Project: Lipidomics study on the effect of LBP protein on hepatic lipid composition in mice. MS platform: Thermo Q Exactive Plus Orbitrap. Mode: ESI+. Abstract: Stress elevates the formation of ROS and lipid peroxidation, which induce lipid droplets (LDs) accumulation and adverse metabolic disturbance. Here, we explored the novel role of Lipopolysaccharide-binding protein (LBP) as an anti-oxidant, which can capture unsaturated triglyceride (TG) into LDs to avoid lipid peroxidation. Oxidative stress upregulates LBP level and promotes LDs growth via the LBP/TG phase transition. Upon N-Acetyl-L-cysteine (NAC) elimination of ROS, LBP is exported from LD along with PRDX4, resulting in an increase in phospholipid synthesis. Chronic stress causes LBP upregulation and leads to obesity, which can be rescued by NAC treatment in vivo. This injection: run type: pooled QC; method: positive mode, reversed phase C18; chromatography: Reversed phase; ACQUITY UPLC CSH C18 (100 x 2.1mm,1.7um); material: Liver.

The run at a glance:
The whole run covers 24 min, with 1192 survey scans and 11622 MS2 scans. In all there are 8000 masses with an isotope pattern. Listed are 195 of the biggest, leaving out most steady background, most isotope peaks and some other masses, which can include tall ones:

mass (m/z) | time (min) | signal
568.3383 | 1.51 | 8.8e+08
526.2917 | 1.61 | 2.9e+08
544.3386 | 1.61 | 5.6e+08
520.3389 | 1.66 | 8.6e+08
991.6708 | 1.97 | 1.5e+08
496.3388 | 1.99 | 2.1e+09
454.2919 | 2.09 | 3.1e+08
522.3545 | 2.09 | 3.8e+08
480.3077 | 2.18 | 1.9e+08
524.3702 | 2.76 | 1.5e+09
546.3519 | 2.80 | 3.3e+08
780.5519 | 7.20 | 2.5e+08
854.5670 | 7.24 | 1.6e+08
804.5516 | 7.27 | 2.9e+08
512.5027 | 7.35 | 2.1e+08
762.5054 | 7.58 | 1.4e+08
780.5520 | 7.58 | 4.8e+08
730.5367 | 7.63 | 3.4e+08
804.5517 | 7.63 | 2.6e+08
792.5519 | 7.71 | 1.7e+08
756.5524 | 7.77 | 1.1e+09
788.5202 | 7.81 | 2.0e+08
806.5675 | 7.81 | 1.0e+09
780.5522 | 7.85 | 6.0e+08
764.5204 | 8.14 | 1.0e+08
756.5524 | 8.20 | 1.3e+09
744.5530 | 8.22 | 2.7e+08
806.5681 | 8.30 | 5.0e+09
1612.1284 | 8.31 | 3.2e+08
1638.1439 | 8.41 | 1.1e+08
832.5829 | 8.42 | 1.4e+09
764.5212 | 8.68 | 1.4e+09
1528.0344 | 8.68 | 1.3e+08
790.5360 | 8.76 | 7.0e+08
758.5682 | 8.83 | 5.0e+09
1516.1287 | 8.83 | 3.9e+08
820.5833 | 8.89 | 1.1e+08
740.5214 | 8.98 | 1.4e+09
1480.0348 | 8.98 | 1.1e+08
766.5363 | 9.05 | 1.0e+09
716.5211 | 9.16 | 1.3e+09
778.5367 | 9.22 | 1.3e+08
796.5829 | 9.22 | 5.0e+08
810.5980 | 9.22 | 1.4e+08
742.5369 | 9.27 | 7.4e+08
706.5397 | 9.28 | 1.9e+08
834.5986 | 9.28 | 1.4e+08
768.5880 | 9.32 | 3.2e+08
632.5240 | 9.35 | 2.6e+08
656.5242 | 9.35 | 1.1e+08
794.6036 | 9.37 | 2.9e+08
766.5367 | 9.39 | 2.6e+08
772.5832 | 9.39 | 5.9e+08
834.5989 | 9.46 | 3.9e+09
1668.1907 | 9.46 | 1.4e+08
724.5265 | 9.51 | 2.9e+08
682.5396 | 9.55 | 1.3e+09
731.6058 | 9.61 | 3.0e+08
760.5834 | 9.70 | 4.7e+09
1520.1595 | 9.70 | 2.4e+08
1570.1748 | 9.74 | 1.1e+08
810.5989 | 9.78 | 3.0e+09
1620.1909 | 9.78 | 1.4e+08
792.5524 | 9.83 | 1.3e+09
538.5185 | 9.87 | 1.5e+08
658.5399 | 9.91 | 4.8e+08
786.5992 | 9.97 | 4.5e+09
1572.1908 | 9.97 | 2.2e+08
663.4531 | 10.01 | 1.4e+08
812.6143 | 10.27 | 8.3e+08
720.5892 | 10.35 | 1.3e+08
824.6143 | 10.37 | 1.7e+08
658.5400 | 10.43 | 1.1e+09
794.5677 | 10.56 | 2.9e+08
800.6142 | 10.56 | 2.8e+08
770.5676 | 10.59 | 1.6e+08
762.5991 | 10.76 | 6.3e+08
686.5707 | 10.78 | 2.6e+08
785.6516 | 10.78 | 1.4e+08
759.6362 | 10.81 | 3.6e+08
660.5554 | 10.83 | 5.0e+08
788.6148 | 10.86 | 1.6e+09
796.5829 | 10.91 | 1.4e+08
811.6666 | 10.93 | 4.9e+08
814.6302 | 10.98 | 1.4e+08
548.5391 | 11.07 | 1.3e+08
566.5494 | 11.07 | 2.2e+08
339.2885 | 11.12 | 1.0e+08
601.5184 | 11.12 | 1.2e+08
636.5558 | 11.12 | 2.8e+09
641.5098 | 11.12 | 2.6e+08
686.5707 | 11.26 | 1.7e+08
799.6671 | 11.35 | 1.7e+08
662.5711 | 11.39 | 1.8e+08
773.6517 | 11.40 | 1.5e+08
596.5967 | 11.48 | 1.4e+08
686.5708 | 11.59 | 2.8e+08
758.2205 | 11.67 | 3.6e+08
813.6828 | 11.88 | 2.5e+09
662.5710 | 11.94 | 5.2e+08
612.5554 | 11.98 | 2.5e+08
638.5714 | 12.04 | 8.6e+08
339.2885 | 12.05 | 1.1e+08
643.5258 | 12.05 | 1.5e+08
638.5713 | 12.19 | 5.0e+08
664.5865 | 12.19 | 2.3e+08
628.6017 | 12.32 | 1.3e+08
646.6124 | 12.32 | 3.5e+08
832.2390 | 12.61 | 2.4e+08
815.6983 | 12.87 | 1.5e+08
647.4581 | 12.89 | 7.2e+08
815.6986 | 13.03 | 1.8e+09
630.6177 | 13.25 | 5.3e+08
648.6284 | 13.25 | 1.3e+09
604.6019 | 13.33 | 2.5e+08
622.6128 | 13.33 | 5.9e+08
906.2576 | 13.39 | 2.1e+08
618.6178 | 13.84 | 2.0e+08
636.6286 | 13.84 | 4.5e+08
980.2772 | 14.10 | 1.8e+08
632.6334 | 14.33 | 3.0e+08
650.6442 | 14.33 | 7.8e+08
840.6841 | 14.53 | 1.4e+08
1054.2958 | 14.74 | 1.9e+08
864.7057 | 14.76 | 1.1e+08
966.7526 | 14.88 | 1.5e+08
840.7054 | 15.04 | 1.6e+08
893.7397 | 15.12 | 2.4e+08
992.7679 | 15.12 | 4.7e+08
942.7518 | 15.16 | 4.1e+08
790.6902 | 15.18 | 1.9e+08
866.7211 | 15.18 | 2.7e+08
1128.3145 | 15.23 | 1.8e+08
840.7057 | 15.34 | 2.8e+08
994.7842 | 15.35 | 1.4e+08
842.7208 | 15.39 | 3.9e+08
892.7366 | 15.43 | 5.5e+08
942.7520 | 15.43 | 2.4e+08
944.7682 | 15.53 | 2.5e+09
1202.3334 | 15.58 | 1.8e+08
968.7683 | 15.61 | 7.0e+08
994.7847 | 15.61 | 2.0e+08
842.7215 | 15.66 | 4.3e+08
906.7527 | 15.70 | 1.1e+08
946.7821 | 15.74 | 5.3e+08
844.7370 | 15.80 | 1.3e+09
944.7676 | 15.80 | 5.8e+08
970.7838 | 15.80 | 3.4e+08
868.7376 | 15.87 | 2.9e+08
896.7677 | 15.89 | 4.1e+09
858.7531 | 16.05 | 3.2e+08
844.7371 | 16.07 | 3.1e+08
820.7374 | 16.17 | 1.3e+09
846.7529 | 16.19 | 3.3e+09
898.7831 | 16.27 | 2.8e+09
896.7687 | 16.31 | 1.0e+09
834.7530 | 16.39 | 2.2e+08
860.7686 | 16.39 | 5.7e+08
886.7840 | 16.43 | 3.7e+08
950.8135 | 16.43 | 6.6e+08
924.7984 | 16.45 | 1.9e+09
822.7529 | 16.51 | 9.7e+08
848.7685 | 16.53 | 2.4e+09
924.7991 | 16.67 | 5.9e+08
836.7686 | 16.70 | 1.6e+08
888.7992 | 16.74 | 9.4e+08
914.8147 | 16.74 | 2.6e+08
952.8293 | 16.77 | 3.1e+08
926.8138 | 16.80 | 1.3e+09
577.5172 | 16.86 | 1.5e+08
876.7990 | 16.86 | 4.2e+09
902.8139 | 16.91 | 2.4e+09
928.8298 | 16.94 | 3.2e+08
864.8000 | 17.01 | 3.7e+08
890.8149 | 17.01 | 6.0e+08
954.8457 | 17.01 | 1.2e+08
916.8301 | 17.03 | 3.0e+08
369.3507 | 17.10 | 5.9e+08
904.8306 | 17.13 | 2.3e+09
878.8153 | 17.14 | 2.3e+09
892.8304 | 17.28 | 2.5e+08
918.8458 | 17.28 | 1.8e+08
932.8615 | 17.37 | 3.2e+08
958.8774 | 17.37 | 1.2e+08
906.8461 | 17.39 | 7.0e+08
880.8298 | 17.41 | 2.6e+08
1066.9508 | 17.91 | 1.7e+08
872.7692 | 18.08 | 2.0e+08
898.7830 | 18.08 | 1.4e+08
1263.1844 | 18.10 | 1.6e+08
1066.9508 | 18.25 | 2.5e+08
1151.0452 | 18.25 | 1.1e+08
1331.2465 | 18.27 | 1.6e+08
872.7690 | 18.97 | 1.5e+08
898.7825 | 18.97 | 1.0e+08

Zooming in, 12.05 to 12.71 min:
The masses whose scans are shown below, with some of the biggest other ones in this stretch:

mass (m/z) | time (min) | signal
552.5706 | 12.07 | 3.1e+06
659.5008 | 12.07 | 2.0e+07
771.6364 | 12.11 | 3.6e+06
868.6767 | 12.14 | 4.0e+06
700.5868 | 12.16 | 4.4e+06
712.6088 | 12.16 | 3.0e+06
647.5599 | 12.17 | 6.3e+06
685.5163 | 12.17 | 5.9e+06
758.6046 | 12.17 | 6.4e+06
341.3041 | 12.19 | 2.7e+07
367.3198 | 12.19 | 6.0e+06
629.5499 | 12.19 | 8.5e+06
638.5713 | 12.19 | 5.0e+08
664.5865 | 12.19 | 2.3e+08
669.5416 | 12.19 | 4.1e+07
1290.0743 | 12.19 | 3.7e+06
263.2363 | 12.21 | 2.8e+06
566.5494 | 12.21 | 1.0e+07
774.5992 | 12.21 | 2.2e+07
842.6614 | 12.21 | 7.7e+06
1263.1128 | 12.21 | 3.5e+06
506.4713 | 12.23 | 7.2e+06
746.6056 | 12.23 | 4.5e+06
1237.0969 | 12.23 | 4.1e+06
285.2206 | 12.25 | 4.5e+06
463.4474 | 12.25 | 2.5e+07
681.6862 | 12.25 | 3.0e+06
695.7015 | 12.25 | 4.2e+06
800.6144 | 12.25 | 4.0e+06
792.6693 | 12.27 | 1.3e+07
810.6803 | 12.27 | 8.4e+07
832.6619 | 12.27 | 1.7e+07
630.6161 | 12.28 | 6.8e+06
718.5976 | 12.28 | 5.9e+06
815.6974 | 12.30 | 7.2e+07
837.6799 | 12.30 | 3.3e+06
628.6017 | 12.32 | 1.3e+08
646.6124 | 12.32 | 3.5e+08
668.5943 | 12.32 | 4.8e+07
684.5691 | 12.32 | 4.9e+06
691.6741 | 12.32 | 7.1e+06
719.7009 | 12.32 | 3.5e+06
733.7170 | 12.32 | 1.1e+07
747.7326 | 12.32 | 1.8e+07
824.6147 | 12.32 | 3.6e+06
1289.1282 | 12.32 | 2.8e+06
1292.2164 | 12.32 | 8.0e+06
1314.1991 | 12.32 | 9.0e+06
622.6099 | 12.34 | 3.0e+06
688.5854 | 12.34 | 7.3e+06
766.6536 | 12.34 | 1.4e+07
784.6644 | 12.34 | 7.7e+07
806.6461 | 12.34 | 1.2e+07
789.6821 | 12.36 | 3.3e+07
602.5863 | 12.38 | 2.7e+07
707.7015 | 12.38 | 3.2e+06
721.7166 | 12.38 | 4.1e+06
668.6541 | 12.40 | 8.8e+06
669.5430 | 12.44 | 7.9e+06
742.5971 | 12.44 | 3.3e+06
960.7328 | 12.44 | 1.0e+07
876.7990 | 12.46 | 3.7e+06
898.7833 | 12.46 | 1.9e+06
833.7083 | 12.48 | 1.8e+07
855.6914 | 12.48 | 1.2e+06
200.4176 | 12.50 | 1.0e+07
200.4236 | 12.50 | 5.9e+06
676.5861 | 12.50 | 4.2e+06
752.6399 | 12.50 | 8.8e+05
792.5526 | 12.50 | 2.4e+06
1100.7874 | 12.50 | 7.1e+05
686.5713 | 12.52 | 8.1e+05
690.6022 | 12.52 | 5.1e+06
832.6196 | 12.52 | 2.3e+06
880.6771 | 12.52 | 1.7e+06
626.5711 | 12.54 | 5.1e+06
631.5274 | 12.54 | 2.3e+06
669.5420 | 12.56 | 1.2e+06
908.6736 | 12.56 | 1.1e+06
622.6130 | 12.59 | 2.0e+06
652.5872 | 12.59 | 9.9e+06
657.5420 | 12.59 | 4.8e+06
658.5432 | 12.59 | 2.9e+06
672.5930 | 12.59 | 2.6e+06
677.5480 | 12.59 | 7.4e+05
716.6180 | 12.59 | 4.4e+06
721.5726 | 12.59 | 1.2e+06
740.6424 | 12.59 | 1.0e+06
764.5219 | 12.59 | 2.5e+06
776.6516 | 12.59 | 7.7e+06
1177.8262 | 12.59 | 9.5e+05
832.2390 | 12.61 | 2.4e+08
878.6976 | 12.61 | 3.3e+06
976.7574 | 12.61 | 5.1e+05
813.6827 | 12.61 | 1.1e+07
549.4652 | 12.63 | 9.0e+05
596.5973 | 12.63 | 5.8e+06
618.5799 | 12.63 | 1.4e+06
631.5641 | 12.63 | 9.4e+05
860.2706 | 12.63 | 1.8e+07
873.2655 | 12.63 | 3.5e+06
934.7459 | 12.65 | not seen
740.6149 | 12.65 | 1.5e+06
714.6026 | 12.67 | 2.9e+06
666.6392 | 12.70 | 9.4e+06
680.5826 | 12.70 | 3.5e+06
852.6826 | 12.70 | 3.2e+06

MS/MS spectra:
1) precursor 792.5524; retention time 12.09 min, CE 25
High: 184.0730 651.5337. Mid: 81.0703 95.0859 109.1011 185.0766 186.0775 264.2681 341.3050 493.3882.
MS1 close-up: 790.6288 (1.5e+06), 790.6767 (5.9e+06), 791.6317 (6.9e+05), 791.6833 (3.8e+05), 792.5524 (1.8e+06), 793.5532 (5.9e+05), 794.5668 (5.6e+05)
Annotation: Tentative composition C45H79NO8P+.

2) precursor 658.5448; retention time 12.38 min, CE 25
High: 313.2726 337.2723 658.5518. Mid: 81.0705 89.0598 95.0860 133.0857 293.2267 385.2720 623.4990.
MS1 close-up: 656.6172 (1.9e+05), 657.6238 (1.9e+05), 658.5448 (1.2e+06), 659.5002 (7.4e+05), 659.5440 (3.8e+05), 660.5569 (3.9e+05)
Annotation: Low-mass fragments fit 95.0860 C7H11+, 89.0598 C4H9O2+, 81.0705 C6H9+.

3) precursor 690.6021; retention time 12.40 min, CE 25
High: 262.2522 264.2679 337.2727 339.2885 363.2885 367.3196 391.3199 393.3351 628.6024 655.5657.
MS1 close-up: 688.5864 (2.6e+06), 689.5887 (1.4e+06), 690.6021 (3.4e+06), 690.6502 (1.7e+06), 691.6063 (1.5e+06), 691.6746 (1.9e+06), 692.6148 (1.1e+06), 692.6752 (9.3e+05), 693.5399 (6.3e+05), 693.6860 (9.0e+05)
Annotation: The ion is C43H80NO5+. (p = 0.90).
Fragment ions:
262.2522 C18H32N+
264.2679 C18H34N+
339.2885 C21H39O3+
363.2885 C23H39O3+
391.3199 C25H43O3+
628.6024 C42H78NO2+ (loss of CH2O3)
655.5657 C43H75O4+ (loss of H2O + NH3)

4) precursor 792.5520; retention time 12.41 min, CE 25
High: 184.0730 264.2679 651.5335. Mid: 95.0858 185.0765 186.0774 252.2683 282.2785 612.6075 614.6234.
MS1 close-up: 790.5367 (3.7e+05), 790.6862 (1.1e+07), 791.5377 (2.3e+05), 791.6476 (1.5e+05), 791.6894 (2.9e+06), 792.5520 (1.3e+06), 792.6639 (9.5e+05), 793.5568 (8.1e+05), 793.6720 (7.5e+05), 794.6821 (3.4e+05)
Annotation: The ion is C45H79NO8P+. (p = 1.00). Class: Glycerophospholipids.
Fragment ions:
95.0858 C7H11+
184.0730 C5H15NO4P+
252.2683 C17H34N+
264.2679 C18H34N+
282.2785 C18H36NO+
612.6075 C42H78NO+

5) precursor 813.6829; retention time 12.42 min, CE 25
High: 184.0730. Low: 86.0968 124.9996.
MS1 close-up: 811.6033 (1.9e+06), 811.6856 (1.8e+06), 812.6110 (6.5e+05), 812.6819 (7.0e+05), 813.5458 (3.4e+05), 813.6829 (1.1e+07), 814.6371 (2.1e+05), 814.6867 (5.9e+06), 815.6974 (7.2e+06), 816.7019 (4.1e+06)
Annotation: Ion C47H94N2O6P+, likely [M+H]+ of C47H93N2O6P; structure open. (p = 0.99).
Fragment ions:
184.0730 C5H15NO4P+

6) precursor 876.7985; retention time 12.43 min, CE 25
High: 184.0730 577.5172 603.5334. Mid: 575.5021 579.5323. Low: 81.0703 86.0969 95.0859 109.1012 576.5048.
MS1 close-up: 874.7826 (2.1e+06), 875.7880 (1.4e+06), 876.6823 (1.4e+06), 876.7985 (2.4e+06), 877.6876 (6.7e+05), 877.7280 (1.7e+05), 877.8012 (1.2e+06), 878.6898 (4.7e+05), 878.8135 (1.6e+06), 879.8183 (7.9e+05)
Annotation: triacylglycerol; TG 52:2; C55H102O6; [M+NH4]+. Only the total of carbons and double bonds is known.
Fragment ions:
95.0859 C7H11+
575.5021 C37H67O4+
603.5334 C39H71O4+

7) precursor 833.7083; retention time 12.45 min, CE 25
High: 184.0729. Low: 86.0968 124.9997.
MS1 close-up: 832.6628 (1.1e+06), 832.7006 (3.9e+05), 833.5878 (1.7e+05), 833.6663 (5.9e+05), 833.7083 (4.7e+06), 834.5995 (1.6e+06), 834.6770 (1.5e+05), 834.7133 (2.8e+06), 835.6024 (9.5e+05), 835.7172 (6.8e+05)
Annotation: Likely the lipid SM 42:0;O3 (C47H97N2O7P, [M+H]+). (p = 0.86).
Fragment ions:
184.0729 C5H15NO4P+

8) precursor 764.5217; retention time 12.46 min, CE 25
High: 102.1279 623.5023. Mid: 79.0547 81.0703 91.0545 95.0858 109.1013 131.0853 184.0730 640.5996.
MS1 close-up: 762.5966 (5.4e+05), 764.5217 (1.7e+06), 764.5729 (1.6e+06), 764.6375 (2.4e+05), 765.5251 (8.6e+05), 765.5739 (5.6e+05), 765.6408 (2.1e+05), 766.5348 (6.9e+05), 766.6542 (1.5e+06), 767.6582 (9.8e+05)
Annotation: The ion is C43H75NO8P+. (p = 0.99) The spectrum may be mixed.
Fragment ions:
79.0547 C6H7+
81.0703 C6H9+
91.0545 C7H7+
95.0858 C7H11+
102.1279 C6H16N+
109.1013 C8H13+
131.0853 C10H11+
184.0730 C5H15NO4P+

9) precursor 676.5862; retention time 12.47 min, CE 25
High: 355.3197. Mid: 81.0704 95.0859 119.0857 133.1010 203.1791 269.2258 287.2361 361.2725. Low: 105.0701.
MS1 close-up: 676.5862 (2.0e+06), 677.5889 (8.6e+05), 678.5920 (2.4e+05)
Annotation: Level 3: DG 19:0_20:4 | C42H74O5 | [M+NH4]+. Double-bond positions are not determined.
Fragment ions:
81.0704 C6H9+
95.0859 C7H11+
105.0701 C8H9+
119.0857 C9H11+
133.1010 C10H13+
203.1791 C15H23+
269.2258 C20H29+
355.3197 C22H43O3+

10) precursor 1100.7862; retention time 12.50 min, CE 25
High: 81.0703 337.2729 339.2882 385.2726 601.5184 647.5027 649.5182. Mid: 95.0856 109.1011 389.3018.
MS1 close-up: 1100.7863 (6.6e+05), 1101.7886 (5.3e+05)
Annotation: Low-mass fragments fit 109.1011 C8H13+, 95.0856 C7H11+, 81.0703 C6H9+.

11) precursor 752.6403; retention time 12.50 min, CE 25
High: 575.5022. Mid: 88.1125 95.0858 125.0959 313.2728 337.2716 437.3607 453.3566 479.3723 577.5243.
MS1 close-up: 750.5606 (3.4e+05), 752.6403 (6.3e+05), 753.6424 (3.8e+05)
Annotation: Low-mass fragments fit 95.0858 C7H11+, 88.1125 C5H14N+.

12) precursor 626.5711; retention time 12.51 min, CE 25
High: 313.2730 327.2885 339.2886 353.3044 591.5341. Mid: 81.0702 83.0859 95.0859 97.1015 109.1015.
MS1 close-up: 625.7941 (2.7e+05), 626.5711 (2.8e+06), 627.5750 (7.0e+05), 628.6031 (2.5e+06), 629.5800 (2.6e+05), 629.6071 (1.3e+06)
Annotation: The fragments point to diacylglycerol: DG 17:0_18:1, C38H72O5, [M+NH4]+. Chain lengths come from the fragments; sn-positions and double-bond positions are open.
Fragment ions:
81.0702 C6H9+
83.0859 C6H11+
95.0859 C7H11+
97.1015 C7H13+
109.1015 C8H13+
313.2730 C19H37O3+
327.2885 C20H39O3+
339.2886 C21H39O3+
353.3044 C22H41O3+
591.5341 C38H71O4+ (loss of H2O + NH3)

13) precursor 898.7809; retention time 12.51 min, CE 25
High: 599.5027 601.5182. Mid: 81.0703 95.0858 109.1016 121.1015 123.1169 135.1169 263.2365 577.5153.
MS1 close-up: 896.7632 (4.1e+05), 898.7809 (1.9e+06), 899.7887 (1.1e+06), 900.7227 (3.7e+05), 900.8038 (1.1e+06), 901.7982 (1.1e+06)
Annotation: Ion C57H104NO6+, likely [M+NH4]+ of C57H100O6; structure open. (p = 0.97).
Fragment ions:
81.0703 C6H9+
95.0858 C7H11+
109.1016 C8H13+
121.1015 C9H13+
123.1169 C9H15+
135.1169 C10H15+
263.2365 C18H31O+
599.5027 C39H67O4+
601.5182 C39H69O4+

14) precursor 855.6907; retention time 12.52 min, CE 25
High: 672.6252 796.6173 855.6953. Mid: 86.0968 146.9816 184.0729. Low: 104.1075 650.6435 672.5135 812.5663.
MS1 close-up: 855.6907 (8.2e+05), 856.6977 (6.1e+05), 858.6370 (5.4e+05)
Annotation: Appears at about the same time as scan 7, and the two masses fit one molecule, C47H97N2O7P, as [M+H]+ there and [M+Na]+ here. Likely the lipid SM 42:0;O3 (C47H97N2O7P, [M+Na]+). This ion alone may not settle the call. (p = 0.76).
Fragment ions:
86.0968 C5H12N+
146.9816 C2H5NaO4P+
672.6252 C42H83NNaO3+
796.6173 C44H88NNaO7P+ (loss of C3H9N)
855.6953 precursor

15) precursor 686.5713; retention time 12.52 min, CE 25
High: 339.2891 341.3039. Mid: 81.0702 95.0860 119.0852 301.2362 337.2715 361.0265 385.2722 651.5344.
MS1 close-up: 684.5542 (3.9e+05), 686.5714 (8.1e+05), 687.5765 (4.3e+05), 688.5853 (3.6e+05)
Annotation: The ion is C43H76NO5+.

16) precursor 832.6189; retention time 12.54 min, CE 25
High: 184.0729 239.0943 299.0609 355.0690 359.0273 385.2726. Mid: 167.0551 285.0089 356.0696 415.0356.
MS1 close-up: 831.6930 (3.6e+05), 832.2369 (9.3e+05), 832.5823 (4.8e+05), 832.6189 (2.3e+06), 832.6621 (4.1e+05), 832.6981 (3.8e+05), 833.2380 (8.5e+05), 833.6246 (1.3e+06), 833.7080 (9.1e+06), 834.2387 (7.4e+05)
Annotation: The ion is C49H87NO7P+.

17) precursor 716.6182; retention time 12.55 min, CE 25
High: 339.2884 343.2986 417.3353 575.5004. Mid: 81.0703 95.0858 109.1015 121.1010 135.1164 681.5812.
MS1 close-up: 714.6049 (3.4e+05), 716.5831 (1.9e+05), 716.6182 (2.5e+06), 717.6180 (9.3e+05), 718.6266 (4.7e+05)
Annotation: Lipid: DG 18:1_24:4 (C45H78O5, [M+NH4]+). Double-bond positions are not determined.
Fragment ions:
81.0703 C6H9+
95.0858 C7H11+
109.1015 C8H13+
121.1010 C9H13+
135.1164 C10H15+
417.3353 C27H45O3+
681.5812 C45H77O4+ (loss of H2O + NH3)

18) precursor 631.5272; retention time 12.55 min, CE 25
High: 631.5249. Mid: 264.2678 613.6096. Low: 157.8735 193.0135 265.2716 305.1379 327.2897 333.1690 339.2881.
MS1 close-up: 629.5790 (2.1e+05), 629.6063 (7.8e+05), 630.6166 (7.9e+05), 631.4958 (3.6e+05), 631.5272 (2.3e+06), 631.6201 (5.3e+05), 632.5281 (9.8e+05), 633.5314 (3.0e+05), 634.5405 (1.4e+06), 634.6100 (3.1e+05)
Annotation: Elutes with scan 12, and together they fit one molecule, C38H72O5, as [M+NH4]+ there and [M+Na]+ here. That would make the ion C38H72NaO5+.

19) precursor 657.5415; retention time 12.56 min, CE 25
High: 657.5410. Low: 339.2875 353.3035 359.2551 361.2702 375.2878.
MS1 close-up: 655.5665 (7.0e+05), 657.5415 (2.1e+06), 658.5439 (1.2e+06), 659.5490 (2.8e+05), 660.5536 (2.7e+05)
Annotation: Tentative composition C40H74NaO5+. A better scan would help confirm this. (p = 0.71).
Fragment ions:
339.2875 C19H40NaO3+
353.3035 C20H42NaO3+
359.2551 C21H36NaO3+
375.2878 C22H40NaO3+
657.5410 precursor

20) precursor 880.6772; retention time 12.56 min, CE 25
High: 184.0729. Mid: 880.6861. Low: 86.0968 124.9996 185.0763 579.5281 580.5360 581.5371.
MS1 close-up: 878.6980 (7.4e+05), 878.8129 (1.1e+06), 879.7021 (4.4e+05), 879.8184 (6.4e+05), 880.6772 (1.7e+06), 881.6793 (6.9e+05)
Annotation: The ion is C51H95NO8P+. (p = 1.00). Class: Glycerophospholipids.
Fragment ions:
86.0968 C5H12N+
184.0729 C5H15NO4P+
880.6861 precursor

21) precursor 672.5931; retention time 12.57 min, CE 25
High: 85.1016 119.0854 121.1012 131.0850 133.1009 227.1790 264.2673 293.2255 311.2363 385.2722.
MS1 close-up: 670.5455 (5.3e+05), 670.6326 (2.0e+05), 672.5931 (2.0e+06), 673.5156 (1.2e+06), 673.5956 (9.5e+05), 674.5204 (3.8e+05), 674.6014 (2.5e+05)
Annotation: The ion is C43H78NO4+. (p = 0.96).
Fragment ions:
85.1016 C6H13+
119.0854 C9H11+
121.1012 C9H13+
131.0850 C10H11+
133.1009 C10H13+
227.1790 C17H23+
311.2363 C22H31O+

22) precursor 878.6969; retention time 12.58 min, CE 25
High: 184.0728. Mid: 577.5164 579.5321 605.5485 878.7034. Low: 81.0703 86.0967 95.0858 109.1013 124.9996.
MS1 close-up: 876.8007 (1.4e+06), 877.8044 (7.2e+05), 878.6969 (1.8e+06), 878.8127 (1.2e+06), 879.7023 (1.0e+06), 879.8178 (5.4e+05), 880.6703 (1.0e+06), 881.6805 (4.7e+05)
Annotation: Level 3: PC O-44:5 | C52H96NO7P | [M+H]+. Only the total of carbons and double bonds is known.
Fragment ions:
184.0728 C5H15NO4P+
878.7034 precursor

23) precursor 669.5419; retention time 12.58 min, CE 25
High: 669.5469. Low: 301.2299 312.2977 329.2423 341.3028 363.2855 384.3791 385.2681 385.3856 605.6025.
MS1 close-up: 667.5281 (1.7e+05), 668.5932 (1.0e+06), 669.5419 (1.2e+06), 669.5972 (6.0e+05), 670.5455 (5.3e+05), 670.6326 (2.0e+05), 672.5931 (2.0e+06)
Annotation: Tentative composition C43H73O5+. A better scan would help confirm this.

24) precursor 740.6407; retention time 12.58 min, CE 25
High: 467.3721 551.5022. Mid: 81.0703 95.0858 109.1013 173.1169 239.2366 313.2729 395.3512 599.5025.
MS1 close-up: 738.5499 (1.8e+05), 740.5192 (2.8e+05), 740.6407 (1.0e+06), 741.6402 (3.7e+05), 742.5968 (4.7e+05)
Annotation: Tentative composition C44H86NO7+.
Fragment ions:
81.0703 C6H9+
95.0858 C7H11+
109.1013 C8H13+
173.1169 C9H17O3+
239.2366 C16H31O+
313.2729 C19H37O3+
395.3512 C25H47O3+
467.3721 C28H51O5+
551.5022 C35H67O4+

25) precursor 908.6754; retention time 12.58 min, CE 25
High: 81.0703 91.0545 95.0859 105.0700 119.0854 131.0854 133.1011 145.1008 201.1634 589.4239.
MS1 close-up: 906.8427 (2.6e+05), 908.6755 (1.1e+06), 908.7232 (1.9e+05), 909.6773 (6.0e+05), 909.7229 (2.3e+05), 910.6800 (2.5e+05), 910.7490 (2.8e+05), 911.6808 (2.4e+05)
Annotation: Tentative composition C59H90NO6+.
Fragment ions:
81.0703 C6H9+
91.0545 C7H7+
95.0859 C7H11+
105.0700 C8H9+
119.0854 C9H11+
131.0854 C10H11+
133.1011 C10H13+
145.1008 C11H13+
201.1634 C15H21+
589.4239 C39H57O4+

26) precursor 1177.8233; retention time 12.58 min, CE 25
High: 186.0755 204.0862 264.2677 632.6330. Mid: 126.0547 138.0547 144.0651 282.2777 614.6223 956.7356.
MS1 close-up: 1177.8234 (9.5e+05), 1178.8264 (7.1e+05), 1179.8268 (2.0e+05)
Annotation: The ion is C62H117N2O18+.

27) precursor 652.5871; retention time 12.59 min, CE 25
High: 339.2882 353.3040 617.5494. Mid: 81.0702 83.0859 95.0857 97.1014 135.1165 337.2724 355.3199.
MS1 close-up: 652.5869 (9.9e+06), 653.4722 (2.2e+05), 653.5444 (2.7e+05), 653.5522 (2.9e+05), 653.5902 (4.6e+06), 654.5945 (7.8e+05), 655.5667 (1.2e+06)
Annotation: [M+NH4]+ of DG 18:1_19:1, C40H74O5 (rule-based lipid annotation). Chain lengths come from the fragments; sn-positions and double-bond positions are open.
Fragment ions:
81.0702 C6H9+
83.0859 C6H11+
95.0857 C7H11+
97.1014 C7H13+
135.1165 C10H15+
355.3199 C22H43O3+
617.5494 C40H73O4+ (loss of H2O + NH3)

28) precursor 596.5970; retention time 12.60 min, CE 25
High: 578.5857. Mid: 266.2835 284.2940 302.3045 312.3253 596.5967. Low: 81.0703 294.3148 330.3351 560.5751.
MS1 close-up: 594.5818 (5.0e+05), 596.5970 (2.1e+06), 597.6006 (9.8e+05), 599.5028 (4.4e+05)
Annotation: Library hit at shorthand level: Cer 38:0;O2 | C38H77NO3 | [M+H]+.
Fragment ions:
284.2940 C18H38NO+
294.3148 C20H40N+
302.3045 C18H40NO2+
312.3253 C20H42NO+
560.5751 C38H74NO+ (loss of 2 H2O)
578.5857 C38H76NO2+ (loss of H2O)
596.5967 precursor

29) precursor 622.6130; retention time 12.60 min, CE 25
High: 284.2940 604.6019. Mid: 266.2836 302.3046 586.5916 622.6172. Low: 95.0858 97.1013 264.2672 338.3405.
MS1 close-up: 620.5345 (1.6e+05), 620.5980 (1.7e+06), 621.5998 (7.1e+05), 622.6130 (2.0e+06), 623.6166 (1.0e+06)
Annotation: Ion C40H80NO3+, likely [M+H]+ of C40H79NO3; structure open. (p = 0.98).
Fragment ions:
266.2836 C18H36N+
284.2940 C18H38NO+
302.3046 C18H40NO2+
586.5916 C40H76NO+ (loss of 2 H2O)
604.6019 C40H78NO2+ (loss of H2O)
622.6172 precursor

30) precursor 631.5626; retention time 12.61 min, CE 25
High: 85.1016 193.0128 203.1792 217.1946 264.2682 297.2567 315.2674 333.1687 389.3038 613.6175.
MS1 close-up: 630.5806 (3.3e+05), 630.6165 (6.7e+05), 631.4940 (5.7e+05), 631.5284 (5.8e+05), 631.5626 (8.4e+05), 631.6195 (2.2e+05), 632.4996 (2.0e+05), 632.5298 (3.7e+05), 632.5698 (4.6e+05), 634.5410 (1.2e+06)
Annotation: The ion is C41H75O4+. A better scan would help confirm this. The spectrum may be mixed.

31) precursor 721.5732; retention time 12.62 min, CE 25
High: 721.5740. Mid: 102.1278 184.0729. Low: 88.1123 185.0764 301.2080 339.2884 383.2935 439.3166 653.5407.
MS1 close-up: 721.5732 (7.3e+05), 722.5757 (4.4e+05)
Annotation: Comes out with scan 17, and the two masses fit one molecule, C45H78O5, as [M+NH4]+ there and [M+Na]+ here. Without that clue: Low-mass fragments fit 102.1278 C6H16N+, 88.1123 C5H14N+.

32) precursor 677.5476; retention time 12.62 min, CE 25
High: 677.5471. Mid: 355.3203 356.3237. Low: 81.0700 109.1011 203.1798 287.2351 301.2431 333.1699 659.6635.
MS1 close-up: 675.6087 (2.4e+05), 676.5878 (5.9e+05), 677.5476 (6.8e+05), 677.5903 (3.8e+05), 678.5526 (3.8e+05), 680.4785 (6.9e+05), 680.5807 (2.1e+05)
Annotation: The ion is C43H74NaO4+. (p = 0.94). Class: Glycerolipids. This ion alone may not settle the call.
Fragment ions:
81.0700 C6H9+
109.1011 C8H13+
203.1798 C15H23+
287.2351 C18H32NaO+
355.3203 C22H43O3+
677.5471 precursor

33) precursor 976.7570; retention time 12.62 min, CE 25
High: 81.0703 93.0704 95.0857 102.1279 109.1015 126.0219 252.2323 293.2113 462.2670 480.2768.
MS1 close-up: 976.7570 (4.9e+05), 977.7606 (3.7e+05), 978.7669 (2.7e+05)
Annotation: Tentative composition C54H104NO13+. The selected precursor is its M+2 isotope peak. (p = 0.65)

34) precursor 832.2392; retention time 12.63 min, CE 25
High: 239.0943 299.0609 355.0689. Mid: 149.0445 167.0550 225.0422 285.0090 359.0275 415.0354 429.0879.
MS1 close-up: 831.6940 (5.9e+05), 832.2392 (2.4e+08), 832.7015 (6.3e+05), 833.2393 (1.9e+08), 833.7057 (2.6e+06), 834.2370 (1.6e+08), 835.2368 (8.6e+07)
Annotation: Reads as siloxane background ion. (p = 0.95)

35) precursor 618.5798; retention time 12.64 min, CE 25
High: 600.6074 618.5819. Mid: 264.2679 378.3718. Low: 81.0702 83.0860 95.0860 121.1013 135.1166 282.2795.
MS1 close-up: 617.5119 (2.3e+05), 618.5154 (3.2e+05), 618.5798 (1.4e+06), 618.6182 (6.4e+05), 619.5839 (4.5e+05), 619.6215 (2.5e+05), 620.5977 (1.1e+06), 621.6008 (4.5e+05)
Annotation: Elutes with scan 28, and together they fit one molecule, C38H77NO3, as [M+H]+ there and [M+Na]+ here. So this ion is probably C38H77NNaO3+.

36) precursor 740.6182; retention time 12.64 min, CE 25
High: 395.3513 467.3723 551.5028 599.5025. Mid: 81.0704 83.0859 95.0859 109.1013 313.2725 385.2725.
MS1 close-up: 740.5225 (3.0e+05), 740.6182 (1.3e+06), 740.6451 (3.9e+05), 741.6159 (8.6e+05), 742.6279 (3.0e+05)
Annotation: Level 3: DG 22:1_22:6 | C47H78O5 | [M+NH4]+. Chain lengths come from the fragments; sn-positions and double-bond positions are open.
Fragment ions:
81.0704 C6H9+
83.0859 C6H11+
95.0859 C7H11+
109.1013 C8H13+
395.3513 C25H47O3+
467.3723 C28H51O5+
551.5028 C35H67O4+
599.5025 C39H67O4+

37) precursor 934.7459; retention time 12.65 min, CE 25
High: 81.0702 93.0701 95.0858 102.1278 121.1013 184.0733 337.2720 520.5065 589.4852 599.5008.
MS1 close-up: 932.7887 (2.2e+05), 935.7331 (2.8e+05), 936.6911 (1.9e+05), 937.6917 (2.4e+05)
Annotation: Low-mass fragments fit 121.1013 C9H13+, 102.1278 C6H16N+, 95.0858 C7H11+, 93.0701 C7H9+, 81.0702 C6H9+.

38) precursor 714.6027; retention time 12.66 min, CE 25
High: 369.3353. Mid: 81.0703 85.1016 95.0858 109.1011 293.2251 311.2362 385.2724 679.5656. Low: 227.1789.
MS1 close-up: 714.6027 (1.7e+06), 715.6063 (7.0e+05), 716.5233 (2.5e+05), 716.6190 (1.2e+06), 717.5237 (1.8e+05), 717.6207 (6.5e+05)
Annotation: DG 20:0_22:6, C45H76O5, [M+NH4]+; diacylglycerol by its class-specific fragments. Double-bond positions are not determined.
Fragment ions:
81.0703 C6H9+
85.1016 C6H13+
95.0858 C7H11+
109.1011 C8H13+
227.1789 C17H23+
311.2362 C22H31O+
679.5656 C45H75O4+ (loss of H2O + NH3)

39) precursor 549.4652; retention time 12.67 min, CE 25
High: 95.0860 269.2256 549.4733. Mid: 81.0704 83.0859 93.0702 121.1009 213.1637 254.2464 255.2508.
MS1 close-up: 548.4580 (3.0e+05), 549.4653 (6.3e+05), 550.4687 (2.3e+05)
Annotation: [M+H]+ of C38H60O2; a weak lead is VAE 18:2, CCCCCC=CCC=CCCCCCCCC(=O)OCC=C(C)C=CC=C(C)C=CC1=C(C)CCCC1(C)C or something close to it. (p = 0.59).
Fragment ions:
81.0704 C6H9+
83.0859 C6H11+
93.0702 C7H9+
95.0860 C7H11+
121.1009 C9H13+
213.1637 C16H21+
269.2256 C20H29+
549.4733 precursor

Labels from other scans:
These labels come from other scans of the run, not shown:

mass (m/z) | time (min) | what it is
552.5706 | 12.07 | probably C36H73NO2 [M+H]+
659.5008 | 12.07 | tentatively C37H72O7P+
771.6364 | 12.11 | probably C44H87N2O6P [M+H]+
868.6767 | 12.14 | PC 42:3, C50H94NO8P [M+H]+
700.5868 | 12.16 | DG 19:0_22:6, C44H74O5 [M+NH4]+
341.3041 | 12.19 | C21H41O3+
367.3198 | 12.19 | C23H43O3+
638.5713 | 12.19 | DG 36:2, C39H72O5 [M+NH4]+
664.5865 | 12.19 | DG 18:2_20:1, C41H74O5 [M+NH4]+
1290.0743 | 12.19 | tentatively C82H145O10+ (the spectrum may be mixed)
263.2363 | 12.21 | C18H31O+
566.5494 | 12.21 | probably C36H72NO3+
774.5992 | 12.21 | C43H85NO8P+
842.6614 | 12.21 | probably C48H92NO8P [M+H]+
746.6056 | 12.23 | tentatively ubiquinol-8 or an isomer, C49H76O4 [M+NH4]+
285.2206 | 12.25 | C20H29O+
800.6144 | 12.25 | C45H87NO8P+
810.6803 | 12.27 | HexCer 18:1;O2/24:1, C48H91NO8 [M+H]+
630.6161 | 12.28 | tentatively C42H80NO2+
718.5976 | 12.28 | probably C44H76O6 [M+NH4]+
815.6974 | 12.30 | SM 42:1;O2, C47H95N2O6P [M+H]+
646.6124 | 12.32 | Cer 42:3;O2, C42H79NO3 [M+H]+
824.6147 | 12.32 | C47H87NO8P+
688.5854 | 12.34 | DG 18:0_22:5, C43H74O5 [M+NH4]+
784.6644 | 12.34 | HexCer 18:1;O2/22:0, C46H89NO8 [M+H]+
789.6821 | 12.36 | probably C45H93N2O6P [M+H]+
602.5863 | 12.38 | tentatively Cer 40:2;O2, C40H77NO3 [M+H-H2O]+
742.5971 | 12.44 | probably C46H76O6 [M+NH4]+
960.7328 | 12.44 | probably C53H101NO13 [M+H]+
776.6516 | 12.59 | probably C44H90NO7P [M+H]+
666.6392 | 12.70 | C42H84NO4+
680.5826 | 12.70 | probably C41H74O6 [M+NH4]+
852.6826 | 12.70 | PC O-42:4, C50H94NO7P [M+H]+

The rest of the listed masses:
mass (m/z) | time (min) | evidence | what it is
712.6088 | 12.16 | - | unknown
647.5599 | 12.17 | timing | probably [M+H]+ of the molecule that gives 664.5865 (DG 18:2_20:1)
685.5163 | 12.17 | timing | probably [M+K]+ of the molecule that gives 664.5865 (DG 18:2_20:1)
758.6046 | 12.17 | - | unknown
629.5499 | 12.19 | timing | probably [M+H-H2O]+ of the molecule that gives 664.5865 (DG 18:2_20:1)
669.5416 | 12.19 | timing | probably [M+Na]+ of the molecule that gives 664.5865 (DG 18:2_20:1)
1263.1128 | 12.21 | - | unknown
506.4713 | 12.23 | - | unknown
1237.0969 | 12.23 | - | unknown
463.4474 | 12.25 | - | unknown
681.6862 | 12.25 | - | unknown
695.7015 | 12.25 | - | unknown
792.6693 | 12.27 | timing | probably [M+H-H2O]+ of the molecule that gives 810.6803 (HexCer 18:1;O2/24:1)
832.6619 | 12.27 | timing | probably [M+Na]+ of the molecule that gives 810.6803 (HexCer 18:1;O2/24:1)
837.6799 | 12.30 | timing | probably [M+Na]+ of the molecule that gives 815.6974 (SM 42:1;O2)
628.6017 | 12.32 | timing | probably [M+H-H2O]+ of the molecule that gives 646.6124 (Cer 42:3;O2)
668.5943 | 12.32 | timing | probably [M+Na]+ of the molecule that gives 646.6124 (Cer 42:3;O2)
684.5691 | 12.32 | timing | probably [M+K]+ of the molecule that gives 646.6124 (Cer 42:3;O2)
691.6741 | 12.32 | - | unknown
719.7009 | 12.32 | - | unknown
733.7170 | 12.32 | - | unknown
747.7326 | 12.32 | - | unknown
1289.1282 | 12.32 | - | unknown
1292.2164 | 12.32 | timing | probably [2M+H]+ of the molecule that gives 646.6124 (Cer 42:3;O2)
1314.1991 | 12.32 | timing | probably [2M+Na]+ of the molecule that gives 646.6124 (Cer 42:3;O2)
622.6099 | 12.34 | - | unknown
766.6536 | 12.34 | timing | probably [M+H-H2O]+ of the molecule that gives 784.6644 (HexCer 18:1;O2/22:0)
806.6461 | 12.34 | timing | probably [M+Na]+ of the molecule that gives 784.6644 (HexCer 18:1;O2/22:0)
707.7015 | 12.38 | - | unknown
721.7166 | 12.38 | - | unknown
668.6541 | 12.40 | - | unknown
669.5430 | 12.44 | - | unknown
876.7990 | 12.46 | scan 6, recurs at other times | TG 52:2, C55H102O6 [M+NH4]+ (perhaps background, or a peak's tail)
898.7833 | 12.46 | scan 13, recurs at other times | probably C57H100O6 [M+NH4]+ (perhaps background, or a peak's tail)
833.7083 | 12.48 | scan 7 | likely SM 42:0;O3, C47H97N2O7P [M+H]+
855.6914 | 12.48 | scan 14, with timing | probably [M+Na]+ of the molecule that gives 833.7083 (likely SM 42:0;O3)
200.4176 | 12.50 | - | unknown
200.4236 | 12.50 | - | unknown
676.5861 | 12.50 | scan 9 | DG 19:0_20:4, C42H74O5 [M+NH4]+
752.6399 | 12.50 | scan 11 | unknown
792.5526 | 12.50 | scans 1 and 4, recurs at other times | tentatively C45H79NO8P+ (perhaps background, or a peak's tail)
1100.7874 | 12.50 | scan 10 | unknown
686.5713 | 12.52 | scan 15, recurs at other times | probably C43H76NO5+ (perhaps background, or a peak's tail)
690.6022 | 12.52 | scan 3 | C43H80NO5+
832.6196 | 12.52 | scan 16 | probably C49H87NO7P+
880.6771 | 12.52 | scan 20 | C51H95NO8P+
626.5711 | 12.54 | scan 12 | DG 17:0_18:1, C38H72O5 [M+NH4]+
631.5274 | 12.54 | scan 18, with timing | probably [M+Na]+ of the molecule that gives 626.5711 (DG 17:0_18:1)
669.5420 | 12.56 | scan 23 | tentatively C43H73O5+
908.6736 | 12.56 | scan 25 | tentatively C59H90NO6+
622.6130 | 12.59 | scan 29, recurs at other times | probably C40H79NO3 [M+H]+ (perhaps background, or a peak's tail)
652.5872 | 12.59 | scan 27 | DG 18:1_19:1, C40H74O5 [M+NH4]+
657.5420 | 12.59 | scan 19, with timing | probably [M+Na]+ of the molecule that gives 652.5872 (DG 18:1_19:1)
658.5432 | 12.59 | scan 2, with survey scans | probably an isotope peak of 657.5420
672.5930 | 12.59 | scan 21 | C43H78NO4+
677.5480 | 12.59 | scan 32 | probably C43H74NaO4+
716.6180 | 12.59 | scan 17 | DG 18:1_24:4, C45H78O5 [M+NH4]+
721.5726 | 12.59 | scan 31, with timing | probably [M+Na]+ of the molecule that gives 716.6180 (DG 18:1_24:4)
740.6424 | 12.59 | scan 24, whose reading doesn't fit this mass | unknown
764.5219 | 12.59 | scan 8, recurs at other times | C43H75NO8P+ (the spectrum may be mixed) (perhaps background, or a peak's tail)
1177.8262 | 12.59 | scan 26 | probably C62H117N2O18+
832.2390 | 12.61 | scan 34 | probably a siloxane background ion
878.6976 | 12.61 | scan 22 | PC O-44:5, C52H96NO7P [M+H]+
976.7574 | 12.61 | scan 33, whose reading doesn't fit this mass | unknown
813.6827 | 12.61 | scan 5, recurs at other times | probably C47H93N2O6P [M+H]+ (perhaps background, or a peak's tail)
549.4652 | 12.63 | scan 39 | tentatively VAE 18:2 or an isomer, C38H60O2 [M+H]+
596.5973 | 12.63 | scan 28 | putatively Cer 38:0;O2, C38H77NO3 [M+H]+
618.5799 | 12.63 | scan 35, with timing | probably [M+Na]+ of the molecule that gives 596.5973 (putatively Cer 38:0;O2)
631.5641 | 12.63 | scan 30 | probably C41H75O4+ (the spectrum may be mixed)
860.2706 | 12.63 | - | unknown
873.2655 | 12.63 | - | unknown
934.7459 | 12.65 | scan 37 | unknown
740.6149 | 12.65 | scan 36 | DG 22:1_22:6, C47H78O5 [M+NH4]+
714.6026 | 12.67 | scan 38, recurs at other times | DG 20:0_22:6, C45H76O5 [M+NH4]+ (perhaps background, or a peak's tail)

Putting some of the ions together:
- At 12.19 min, 5 masses probably come from one molecule, DG 18:2_20:1 (C41H74O5): 664.5865 [M+NH4]+, 647.5599 [M+H]+, 669.5416 [M+Na]+, 685.5163 [M+K]+ and 629.5499 [M+H-H2O]+.
- At 12.27 min, 3 masses probably come from one molecule, HexCer 18:1;O2/24:1 (C48H91NO8): 810.6803 [M+H]+, 832.6619 [M+Na]+ and 792.6693 [M+H-H2O]+.
- At 12.30 min, 2 masses probably come from one molecule, SM 42:1;O2 (C47H95N2O6P): 815.6974 [M+H]+ and 837.6799 [M+Na]+.
- At 12.32 min, 6 masses probably come from one molecule, Cer 42:3;O2 (C42H79NO3): 646.6124 [M+H]+, 668.5943 [M+Na]+, 684.5691 [M+K]+, 628.6017 [M+H-H2O]+, 1292.2164 [2M+H]+ and 1314.1991 [2M+Na]+.
- At 12.34 min, 3 masses probably come from one molecule, HexCer 18:1;O2/22:0 (C46H89NO8): 784.6644 [M+H]+, 806.6461 [M+Na]+ and 766.6536 [M+H-H2O]+.
- At 12.48 min, 2 masses probably come from one molecule, likely SM 42:0;O3 (C47H97N2O7P): 833.7083 [M+H]+ and 855.6914 [M+Na]+.
- At 12.54 min, 2 masses probably come from one molecule, DG 17:0_18:1 (C38H72O5): 626.5711 [M+NH4]+ and 631.5274 [M+Na]+.
- At 12.59 min, 2 masses probably come from one molecule, DG 18:1_19:1 (C40H74O5): 652.5872 [M+NH4]+ and 657.5420 [M+Na]+.
- At 12.59 min, 2 masses probably come from one molecule, DG 18:1_24:4 (C45H78O5): 716.6180 [M+NH4]+ and 721.5726 [M+Na]+.
- At 12.63 min, 2 masses probably come from one molecule, putatively Cer 38:0;O2 (C38H77NO3): 596.5973 [M+H]+ and 618.5799 [M+Na]+.